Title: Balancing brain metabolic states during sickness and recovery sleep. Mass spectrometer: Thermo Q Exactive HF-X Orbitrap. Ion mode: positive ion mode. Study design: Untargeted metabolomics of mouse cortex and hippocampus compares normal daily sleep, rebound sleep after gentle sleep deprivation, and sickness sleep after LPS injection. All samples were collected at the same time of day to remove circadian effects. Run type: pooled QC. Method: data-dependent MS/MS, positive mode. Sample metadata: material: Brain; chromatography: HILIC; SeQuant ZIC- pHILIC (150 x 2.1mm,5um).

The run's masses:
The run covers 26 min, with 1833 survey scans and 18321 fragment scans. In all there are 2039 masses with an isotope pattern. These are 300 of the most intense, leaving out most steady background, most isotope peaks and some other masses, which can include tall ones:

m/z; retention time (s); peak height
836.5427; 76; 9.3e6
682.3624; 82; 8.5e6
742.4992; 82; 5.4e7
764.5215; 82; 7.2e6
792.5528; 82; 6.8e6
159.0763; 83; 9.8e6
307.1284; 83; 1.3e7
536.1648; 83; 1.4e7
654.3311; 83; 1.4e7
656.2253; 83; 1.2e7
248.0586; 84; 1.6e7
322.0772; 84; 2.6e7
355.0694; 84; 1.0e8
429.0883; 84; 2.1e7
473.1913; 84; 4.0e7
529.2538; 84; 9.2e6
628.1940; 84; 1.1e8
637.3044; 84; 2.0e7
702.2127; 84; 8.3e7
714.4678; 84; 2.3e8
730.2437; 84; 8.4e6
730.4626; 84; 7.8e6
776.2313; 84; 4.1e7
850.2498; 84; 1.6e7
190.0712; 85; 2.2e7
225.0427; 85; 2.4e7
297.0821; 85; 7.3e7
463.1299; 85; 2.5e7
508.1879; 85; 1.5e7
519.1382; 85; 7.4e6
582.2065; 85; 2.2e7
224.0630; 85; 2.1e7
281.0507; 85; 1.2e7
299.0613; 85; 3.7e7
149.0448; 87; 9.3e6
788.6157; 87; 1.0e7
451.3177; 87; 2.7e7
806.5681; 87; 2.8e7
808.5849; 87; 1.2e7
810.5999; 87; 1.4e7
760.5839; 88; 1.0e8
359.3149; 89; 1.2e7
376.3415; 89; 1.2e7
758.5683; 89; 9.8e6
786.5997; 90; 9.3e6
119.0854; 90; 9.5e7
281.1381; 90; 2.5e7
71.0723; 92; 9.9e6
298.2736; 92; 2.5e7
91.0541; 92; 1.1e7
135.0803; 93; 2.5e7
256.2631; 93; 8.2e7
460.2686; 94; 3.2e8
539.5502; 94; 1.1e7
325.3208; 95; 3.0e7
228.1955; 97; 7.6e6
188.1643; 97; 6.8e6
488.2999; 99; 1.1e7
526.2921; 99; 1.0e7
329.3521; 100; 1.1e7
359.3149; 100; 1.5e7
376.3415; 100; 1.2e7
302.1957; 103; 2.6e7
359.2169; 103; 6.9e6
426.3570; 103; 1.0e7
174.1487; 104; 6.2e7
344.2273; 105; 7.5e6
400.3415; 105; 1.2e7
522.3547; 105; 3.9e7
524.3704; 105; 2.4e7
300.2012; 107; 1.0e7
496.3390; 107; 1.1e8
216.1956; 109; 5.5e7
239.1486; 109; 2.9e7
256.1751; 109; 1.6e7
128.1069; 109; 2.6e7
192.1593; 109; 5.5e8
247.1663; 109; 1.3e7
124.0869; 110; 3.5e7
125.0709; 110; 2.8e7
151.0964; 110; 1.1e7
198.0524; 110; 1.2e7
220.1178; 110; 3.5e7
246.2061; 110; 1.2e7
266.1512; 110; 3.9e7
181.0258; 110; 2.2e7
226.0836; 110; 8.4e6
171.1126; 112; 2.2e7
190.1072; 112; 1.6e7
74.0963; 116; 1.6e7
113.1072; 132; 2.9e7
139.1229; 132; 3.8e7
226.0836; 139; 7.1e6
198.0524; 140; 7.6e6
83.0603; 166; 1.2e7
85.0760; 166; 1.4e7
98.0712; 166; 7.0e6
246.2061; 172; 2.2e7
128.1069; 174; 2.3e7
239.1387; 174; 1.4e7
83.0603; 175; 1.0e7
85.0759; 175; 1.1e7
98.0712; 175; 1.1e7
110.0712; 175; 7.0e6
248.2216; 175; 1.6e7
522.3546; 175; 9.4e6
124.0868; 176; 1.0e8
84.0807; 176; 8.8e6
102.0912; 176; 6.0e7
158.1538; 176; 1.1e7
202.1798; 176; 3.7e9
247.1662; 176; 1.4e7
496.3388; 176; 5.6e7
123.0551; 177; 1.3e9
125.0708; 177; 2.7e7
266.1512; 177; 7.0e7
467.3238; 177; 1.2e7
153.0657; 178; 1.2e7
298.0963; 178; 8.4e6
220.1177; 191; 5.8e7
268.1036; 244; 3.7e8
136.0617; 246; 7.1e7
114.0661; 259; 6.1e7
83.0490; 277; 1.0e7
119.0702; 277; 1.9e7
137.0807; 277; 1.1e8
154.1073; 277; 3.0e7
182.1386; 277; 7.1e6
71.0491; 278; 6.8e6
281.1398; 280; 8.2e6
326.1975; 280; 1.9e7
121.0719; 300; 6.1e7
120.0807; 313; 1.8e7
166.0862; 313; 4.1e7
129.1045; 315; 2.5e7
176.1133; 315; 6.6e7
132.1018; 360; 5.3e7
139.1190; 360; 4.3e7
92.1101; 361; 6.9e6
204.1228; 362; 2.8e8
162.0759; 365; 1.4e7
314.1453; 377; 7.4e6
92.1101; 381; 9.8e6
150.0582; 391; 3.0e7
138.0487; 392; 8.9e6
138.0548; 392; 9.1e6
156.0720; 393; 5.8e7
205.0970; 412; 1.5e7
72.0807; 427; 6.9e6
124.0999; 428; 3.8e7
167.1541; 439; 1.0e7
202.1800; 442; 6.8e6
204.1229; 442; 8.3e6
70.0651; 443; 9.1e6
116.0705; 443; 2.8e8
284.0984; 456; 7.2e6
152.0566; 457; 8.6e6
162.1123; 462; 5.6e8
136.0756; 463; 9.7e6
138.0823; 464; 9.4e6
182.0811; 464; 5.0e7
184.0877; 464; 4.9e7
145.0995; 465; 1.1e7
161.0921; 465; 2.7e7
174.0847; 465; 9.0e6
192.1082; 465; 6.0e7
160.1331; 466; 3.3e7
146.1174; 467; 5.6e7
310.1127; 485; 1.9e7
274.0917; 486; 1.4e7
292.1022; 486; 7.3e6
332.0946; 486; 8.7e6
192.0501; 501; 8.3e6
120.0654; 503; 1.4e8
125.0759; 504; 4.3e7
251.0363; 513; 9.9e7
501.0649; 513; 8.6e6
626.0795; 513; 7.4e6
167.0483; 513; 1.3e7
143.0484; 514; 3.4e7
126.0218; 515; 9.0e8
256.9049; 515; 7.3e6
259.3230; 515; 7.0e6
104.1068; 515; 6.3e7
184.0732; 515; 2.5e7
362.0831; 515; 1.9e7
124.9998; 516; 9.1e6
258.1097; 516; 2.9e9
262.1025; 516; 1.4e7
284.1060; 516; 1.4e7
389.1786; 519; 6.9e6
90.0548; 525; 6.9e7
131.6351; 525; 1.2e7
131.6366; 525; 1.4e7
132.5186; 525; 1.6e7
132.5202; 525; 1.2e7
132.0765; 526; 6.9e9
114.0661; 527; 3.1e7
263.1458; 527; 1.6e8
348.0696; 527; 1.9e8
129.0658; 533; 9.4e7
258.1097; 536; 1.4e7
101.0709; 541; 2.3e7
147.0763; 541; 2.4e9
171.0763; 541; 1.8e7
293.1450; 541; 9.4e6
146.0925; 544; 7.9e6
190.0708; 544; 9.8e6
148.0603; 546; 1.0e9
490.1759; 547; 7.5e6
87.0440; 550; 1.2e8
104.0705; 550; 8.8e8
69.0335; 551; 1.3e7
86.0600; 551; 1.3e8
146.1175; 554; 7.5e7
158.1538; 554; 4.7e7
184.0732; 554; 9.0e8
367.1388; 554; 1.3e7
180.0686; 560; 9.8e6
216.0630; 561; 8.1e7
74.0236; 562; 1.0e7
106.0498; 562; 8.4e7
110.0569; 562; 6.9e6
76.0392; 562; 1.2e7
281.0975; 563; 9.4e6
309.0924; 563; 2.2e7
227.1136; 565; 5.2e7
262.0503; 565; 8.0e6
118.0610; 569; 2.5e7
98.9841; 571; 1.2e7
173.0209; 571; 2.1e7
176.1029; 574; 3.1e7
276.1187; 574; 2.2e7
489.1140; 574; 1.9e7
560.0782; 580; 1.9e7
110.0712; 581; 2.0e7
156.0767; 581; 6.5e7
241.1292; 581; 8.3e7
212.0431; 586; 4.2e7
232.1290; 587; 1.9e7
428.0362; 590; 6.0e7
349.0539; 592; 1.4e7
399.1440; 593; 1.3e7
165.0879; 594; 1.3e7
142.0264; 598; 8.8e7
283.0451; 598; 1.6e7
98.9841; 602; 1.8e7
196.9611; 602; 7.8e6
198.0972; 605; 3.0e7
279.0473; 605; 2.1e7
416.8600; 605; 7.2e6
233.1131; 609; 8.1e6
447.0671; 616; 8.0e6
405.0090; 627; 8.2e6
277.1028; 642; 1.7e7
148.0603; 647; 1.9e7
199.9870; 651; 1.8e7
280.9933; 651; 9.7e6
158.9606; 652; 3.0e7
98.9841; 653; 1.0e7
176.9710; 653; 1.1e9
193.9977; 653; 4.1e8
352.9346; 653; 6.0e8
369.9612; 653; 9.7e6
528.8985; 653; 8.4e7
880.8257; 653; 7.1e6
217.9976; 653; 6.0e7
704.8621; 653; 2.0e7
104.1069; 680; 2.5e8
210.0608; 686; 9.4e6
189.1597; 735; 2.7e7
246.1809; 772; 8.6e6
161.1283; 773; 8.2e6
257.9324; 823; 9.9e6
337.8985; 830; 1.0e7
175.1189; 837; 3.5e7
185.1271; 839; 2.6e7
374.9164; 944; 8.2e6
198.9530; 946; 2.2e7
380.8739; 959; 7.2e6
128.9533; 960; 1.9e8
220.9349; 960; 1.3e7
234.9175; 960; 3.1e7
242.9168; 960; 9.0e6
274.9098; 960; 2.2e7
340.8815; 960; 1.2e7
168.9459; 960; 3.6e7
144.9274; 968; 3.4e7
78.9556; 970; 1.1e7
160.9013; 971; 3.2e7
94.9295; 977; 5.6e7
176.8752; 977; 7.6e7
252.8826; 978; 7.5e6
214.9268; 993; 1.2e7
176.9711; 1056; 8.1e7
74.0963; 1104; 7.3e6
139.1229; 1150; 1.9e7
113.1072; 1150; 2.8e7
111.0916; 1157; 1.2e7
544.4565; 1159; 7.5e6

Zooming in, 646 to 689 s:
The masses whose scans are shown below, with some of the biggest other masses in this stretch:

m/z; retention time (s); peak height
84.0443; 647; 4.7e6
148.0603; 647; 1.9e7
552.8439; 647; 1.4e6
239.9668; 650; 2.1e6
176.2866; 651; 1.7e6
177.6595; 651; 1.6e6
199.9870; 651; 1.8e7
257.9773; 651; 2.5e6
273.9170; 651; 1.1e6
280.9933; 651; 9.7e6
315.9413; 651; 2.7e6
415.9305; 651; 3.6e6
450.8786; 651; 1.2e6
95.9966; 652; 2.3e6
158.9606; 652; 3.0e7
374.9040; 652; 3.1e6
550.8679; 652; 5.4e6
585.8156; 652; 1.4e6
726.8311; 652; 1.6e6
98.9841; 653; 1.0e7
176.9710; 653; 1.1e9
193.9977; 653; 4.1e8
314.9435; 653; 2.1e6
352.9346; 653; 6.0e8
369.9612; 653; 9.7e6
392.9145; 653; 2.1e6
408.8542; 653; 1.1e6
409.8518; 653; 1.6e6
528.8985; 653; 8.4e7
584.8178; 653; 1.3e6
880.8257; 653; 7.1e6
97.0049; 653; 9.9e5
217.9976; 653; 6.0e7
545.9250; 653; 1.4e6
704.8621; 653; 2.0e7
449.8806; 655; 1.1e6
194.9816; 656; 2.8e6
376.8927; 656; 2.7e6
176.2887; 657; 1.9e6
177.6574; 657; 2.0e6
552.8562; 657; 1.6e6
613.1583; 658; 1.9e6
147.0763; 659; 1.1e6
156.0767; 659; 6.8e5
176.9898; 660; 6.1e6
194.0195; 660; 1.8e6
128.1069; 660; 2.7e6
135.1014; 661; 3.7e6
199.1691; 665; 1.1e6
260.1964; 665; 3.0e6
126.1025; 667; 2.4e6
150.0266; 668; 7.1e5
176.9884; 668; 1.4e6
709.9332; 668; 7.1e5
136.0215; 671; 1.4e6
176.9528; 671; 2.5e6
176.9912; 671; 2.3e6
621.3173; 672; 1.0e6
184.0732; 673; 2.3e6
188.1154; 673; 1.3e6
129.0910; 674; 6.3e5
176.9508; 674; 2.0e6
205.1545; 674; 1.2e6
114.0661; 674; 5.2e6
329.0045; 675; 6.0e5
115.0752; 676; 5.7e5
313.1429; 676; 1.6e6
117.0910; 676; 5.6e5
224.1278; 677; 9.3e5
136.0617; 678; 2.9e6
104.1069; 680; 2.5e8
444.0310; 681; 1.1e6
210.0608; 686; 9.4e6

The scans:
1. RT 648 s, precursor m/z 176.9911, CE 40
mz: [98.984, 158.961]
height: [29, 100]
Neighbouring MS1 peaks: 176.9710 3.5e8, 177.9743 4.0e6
Likely inorganic or metal-containing ion. The spectrum may be mixed.

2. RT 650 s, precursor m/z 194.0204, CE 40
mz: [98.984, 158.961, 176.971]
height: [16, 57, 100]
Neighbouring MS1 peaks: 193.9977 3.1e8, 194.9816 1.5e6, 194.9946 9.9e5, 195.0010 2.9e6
Likely inorganic or metal-containing ion. The spectrum may be mixed.

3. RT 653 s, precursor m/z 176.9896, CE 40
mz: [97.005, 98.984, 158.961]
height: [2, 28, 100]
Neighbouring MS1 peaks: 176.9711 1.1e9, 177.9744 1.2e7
Likely inorganic or metal-containing ion. The spectrum may be mixed.

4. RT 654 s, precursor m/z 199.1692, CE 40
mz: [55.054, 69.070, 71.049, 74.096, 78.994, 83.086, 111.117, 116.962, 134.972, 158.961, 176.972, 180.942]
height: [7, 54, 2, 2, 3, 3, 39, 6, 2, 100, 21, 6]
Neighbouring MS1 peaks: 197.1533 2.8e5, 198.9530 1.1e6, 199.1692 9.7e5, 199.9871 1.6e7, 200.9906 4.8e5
Ion C12H23O2+, likely [M+H]+ of C12H22O2; structure open. The spectrum may be mixed.

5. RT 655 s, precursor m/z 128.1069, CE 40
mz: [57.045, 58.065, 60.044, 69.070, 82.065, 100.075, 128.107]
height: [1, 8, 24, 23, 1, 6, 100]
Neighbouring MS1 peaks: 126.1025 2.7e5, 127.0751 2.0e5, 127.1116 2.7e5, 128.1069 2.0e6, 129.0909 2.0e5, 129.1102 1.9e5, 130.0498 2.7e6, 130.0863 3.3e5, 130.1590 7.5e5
Ion formula C7H14NO+; adduct and structure open.
Assigned peaks: 58.065 C3H8N+; 60.044 C2H6NO+; 69.070 C5H9+; 82.065 C5H8N+; 100.075 C5H10NO+; 128.107 C7H14NO+ precursor

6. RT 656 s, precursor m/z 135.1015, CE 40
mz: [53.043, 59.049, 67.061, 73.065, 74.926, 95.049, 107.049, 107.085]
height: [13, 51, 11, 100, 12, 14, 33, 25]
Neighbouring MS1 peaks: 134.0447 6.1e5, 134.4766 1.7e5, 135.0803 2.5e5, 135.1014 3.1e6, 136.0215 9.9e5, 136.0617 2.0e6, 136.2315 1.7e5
Ion C6H15O3+, likely [M+H]+ of C6H14O3; structure open.
Assigned peaks: 59.049 C3H7O+; 73.065 C4H9O+

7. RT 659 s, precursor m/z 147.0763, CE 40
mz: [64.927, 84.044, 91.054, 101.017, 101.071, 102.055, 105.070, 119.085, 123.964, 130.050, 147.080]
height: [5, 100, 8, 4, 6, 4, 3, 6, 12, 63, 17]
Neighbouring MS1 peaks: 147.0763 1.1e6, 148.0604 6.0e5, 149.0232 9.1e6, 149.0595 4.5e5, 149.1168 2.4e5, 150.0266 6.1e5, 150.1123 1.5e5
C5H10N2O3, seen as [M+H]+. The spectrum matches Glutamine, N=C(O)CCC(N)C(=O)O (MSI level 2). Stereochemistry is not determined. Class: Organic acids and derivatives / Carboxylic acids and derivatives.
Assigned peaks: 84.044 C4H6NO+; 101.071 C4H9N2O+; 102.055 C4H8NO2+; 130.050 C5H8NO3+

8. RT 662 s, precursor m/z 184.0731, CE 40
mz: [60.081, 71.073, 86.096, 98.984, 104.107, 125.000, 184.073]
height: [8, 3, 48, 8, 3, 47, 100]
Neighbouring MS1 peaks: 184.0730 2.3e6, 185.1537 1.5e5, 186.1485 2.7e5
Ion formula C5H15NO4P+; adduct and structure open.
Assigned peaks: 60.081 C3H10N+; 86.096 C5H12N+; 98.984 H4O4P+; 104.107 C5H14NO+; 125.000 C2H6O4P+; 184.073 C5H15NO4P+ precursor

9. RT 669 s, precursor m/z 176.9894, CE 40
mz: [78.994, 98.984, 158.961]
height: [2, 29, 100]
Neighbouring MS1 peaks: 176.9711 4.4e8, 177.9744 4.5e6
Likely inorganic or metal-containing ion. The spectrum may be mixed.

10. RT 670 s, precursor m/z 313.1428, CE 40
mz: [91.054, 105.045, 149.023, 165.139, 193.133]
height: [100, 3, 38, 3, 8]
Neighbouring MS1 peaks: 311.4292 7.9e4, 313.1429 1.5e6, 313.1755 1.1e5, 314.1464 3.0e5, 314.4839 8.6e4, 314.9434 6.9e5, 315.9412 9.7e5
[M+H]+ of C19H20O4; probably Benzyl butyl phthalate, CCCCOC(=O)c1ccccc1C(=O)OCc1ccccc1 or a near isomer. Class: Benzene and substituted derivatives.
Assigned peaks: 91.054 C7H7+; 149.023 C8H5O3+

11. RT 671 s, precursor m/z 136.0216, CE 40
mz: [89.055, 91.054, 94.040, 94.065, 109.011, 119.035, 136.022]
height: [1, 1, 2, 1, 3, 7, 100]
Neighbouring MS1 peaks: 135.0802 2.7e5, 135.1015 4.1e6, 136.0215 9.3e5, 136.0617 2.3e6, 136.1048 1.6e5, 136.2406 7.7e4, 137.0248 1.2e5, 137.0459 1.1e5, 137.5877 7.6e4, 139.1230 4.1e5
Best ion formula, uncertain: C7H6NS+. The spectrum may be mixed.

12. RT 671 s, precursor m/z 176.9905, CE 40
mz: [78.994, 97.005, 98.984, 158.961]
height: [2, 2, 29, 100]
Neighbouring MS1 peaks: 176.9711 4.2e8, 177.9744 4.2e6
Likely inorganic or metal-containing ion. The spectrum may be mixed.

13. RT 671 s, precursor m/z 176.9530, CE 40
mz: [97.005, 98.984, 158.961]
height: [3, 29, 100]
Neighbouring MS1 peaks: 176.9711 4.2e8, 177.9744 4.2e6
Likely inorganic or metal-containing ion. The spectrum may be mixed.

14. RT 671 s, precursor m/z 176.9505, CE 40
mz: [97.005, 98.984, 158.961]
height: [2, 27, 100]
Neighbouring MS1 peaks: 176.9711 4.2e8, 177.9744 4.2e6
Likely inorganic or metal-containing ion. The spectrum may be mixed.

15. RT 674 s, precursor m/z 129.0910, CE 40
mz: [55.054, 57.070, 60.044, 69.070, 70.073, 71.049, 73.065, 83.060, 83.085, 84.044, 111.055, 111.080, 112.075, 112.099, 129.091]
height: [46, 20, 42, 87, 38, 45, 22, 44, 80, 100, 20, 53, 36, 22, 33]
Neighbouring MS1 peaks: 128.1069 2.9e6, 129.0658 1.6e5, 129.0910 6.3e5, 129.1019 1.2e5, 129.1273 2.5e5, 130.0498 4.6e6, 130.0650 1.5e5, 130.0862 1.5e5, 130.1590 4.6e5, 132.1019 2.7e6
Ion C7H13O2+, likely [M+H]+ of C7H12O2; structure open. Class: Lactones.
Assigned peaks: 55.054 C4H7+; 57.070 C4H9+; 69.070 C5H9+; 71.049 C4H7O+; 73.065 C4H9O+; 83.085 C6H11+; 111.080 C7H11O+; 129.091 C7H13O2+ precursor

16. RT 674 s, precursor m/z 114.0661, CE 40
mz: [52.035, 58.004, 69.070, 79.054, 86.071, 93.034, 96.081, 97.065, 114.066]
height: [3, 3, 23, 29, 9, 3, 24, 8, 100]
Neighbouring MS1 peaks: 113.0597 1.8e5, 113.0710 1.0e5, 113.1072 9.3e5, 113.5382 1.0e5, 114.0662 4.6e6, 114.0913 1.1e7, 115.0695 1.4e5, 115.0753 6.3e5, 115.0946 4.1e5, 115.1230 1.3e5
Ion formula C4H8N3O+; adduct and structure open. This ion alone may not settle the call. The spectrum may be mixed.

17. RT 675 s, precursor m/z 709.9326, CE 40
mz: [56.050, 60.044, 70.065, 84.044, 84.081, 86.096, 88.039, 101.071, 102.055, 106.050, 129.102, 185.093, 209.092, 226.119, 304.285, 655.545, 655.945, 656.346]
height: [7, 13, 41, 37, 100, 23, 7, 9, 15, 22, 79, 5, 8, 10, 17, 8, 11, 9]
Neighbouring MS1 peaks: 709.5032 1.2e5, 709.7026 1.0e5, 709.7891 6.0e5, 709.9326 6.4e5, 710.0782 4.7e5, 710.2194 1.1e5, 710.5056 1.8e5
By mass alone: 129.102 C6H13N2O+, 106.050 C3H8NO3+, 102.055 C4H8NO2+, 101.071 C4H9N2O+, 88.039 C3H6NO2+, 86.096 C5H12N+, 84.081 C5H10N+, 84.044 C4H6NO+, 70.065 C4H8N+, 60.044 C2H6NO+, 56.050 C3H6N+. No formula scored well. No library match. The spectrum may be mixed.

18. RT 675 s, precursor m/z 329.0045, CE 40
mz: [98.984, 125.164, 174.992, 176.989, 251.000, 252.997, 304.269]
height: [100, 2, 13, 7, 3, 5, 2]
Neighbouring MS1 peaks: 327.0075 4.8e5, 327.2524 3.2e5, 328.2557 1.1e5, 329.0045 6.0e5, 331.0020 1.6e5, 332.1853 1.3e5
Best ion formula, uncertain: C9H19Cl3O4P+. The selected precursor is its M+2 isotope peak.

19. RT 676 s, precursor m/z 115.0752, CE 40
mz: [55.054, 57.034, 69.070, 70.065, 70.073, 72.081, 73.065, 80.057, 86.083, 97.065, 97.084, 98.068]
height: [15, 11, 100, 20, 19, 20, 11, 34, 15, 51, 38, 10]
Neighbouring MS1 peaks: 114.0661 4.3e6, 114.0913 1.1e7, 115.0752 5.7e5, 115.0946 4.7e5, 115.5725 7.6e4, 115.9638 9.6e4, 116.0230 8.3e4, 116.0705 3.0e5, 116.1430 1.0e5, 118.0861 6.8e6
Losses from the precursor: H2O to 97.065, C2H2O to 73.065, CH2O2 to 69.070, C2H4O2 to 55.054. By mass alone: 97.065 C6H9O+, 73.065 C4H9O+, 70.065 C4H8N+, 69.070 C5H9+, 57.034 C3H5O+, 55.054 C4H7+. No formula scored well. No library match.

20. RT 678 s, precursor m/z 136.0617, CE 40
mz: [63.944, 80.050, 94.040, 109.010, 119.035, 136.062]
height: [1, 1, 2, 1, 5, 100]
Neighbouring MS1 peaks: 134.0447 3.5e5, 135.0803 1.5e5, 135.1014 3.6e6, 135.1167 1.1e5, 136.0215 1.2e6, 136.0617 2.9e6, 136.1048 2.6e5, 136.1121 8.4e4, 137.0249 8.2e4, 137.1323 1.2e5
Ion formula C5H6N5+; adduct and structure open. Class: Imidazopyrimidines.
Assigned peaks: 94.040 C4H4N3+; 119.035 C5H3N4+; 136.062 C5H6N5+ precursor

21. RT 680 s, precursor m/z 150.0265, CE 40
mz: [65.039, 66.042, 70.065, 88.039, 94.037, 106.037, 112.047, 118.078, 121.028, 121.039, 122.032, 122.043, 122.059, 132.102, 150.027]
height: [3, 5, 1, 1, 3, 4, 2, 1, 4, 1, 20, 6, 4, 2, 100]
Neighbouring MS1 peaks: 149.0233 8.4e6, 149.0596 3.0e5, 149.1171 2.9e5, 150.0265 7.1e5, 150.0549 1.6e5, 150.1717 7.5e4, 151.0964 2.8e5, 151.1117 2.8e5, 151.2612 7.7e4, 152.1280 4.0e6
Losses from the precursor: CO to 122.032, CO2 to 106.037. No formula scored well. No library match.

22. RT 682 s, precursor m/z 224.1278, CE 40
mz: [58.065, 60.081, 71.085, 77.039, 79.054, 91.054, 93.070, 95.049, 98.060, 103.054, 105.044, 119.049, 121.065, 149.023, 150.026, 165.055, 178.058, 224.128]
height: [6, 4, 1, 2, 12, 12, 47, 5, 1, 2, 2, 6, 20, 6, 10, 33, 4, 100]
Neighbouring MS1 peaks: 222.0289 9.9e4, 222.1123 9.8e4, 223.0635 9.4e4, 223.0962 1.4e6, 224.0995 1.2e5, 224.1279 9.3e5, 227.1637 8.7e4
Ion formula C12H18NO3+; adduct and structure open.
Ranked candidates for C12H18NO3 [M]+: tyrosine betaine, C[N+](C)(C)C(Cc1ccc(O)cc1)C(=O)O 10%; C[N+](C)(C)CC(OC(=O)O)c1ccccc1 (in silico) 5%; other 85%
Assigned peaks: 58.065 C3H8N+; 60.081 C3H10N+; 77.039 C6H5+; 79.054 C6H7+; 91.054 C7H7+; 93.070 C7H9+; 95.049 C6H7O+; 119.049 C8H7O+; 121.065 C8H9O+; 165.055 C9H9O3+; 224.128 C12H18NO3+ precursor

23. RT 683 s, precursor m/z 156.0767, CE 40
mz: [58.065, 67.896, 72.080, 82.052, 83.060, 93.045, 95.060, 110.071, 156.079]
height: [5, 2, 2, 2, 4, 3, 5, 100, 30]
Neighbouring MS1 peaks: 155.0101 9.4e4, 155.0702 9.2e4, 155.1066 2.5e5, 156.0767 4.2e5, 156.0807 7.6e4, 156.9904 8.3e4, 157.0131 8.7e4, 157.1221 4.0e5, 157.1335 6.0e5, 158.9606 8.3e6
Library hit: histidine; C6H9N3O2; [M+H]+; NC(Cc1cnc[nH]1)C(=O)O. Class: Carboxylic acids and derivatives.
Assigned peaks: 83.060 C4H7N2+ (*Cc1cnc[nH]1); 93.045 C5H5N2+; 95.060 C5H7N2+; 110.071 C5H8N3+ histidine immonium

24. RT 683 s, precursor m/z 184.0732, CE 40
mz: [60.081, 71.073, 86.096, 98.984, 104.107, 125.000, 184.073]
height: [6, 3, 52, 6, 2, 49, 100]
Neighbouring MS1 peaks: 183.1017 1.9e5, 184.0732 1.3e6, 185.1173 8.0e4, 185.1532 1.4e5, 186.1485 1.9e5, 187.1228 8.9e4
Ion formula C5H15NO4P+; adduct and structure open.
Assigned peaks: 60.081 C3H10N+; 86.096 C5H12N+; 98.984 H4O4P+; 104.107 C5H14NO+; 125.000 C2H6O4P+; 184.073 C5H15NO4P+ precursor

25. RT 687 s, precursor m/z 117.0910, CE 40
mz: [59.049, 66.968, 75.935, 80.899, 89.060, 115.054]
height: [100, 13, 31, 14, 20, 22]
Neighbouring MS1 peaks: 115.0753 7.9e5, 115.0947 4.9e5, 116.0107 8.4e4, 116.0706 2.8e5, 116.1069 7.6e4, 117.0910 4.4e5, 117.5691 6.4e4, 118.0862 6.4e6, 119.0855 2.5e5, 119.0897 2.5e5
Ion formula C6H13O2+; adduct and structure open.
Assigned peaks: 59.049 C3H7O+; 89.060 C4H9O2+

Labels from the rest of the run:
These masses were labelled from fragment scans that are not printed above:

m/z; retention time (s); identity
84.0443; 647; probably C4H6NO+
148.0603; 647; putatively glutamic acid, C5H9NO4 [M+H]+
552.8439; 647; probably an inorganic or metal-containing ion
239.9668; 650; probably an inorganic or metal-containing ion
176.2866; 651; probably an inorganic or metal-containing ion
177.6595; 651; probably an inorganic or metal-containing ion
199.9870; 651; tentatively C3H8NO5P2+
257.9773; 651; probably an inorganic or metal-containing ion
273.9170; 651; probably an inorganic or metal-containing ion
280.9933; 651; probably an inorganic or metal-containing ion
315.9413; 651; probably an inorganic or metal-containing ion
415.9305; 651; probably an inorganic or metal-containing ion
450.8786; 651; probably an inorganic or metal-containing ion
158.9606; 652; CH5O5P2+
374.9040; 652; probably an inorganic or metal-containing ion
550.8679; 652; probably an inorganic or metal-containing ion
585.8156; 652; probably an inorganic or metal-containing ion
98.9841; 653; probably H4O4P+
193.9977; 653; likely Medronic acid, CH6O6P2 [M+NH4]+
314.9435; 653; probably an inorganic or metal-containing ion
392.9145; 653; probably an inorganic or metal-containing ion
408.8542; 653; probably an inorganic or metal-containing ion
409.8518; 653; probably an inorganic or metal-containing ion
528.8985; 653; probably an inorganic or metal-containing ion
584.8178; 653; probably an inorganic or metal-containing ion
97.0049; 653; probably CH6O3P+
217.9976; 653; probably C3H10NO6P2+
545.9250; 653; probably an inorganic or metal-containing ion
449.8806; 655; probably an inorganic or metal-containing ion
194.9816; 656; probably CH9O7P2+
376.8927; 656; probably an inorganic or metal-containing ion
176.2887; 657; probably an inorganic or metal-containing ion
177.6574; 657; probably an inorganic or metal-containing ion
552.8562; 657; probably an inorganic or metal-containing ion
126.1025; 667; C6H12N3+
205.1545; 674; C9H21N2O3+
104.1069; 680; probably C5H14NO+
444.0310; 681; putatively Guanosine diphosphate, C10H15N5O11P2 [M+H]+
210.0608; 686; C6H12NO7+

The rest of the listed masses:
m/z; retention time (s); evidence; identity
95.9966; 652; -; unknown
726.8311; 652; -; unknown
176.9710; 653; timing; probably [M+H]+ of the molecule that gives 193.9977 (likely Medronic acid)
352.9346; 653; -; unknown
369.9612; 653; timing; probably [2M+NH4]+ of the molecule that gives 193.9977 (likely Medronic acid)
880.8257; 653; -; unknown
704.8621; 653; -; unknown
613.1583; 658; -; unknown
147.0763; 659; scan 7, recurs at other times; putatively Glutamine, C5H10N2O3 [M+H]+ (perhaps background, or a peak's tail)
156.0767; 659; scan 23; putatively histidine, C6H9N3O2 [M+H]+
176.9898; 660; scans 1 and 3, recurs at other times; probably an inorganic or metal-containing ion (perhaps background, or a peak's tail)
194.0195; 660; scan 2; probably an inorganic or metal-containing ion
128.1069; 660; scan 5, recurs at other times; C7H14NO+ (perhaps background, or a peak's tail)
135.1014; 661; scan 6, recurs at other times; probably C6H14O3 [M+H]+ (perhaps background, or a peak's tail)
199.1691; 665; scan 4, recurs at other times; probably C12H22O2 [M+H]+ (the spectrum may be mixed) (perhaps background, or a peak's tail)
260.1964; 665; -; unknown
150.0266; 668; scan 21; unknown
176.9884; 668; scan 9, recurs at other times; probably an inorganic or metal-containing ion (perhaps background, or a peak's tail)
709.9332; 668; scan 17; unknown
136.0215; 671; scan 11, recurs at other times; tentatively C7H6NS+ (the spectrum may be mixed) (perhaps background, or a peak's tail)
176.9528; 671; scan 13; probably an inorganic or metal-containing ion
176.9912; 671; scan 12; probably an inorganic or metal-containing ion
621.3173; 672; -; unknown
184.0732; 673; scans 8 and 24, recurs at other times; C5H15NO4P+ (perhaps background, or a peak's tail)
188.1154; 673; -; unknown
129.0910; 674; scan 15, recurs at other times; probably C7H12O2 [M+H]+ (perhaps background, or a peak's tail)
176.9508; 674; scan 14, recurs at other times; probably an inorganic or metal-containing ion (perhaps background, or a peak's tail)
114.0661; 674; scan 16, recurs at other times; probably C4H8N3O+ (the spectrum may be mixed) (perhaps background, or a peak's tail)
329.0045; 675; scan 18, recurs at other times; perhaps an isotope peak of C9H19Cl3O4P+ (perhaps background, or a peak's tail)
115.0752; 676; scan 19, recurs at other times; unknown (perhaps background, or a peak's tail)
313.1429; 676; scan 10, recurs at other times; likely Benzyl butyl phthalate or an isomer, C19H20O4 [M+H]+, usually a lab contaminant (perhaps background, or a peak's tail)
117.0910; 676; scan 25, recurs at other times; C6H13O2+ (perhaps background, or a peak's tail)
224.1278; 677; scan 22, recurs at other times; C12H18NO3+ (perhaps background, or a peak's tail)
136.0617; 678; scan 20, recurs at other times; C5H6N5+ (perhaps background, or a peak's tail)

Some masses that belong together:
- At 653 s, 3 masses probably come from one molecule, likely Medronic acid (CH6O6P2): 193.9977 [M+NH4]+, 176.9710 [M+H]+ and 369.9612 [2M+NH4]+.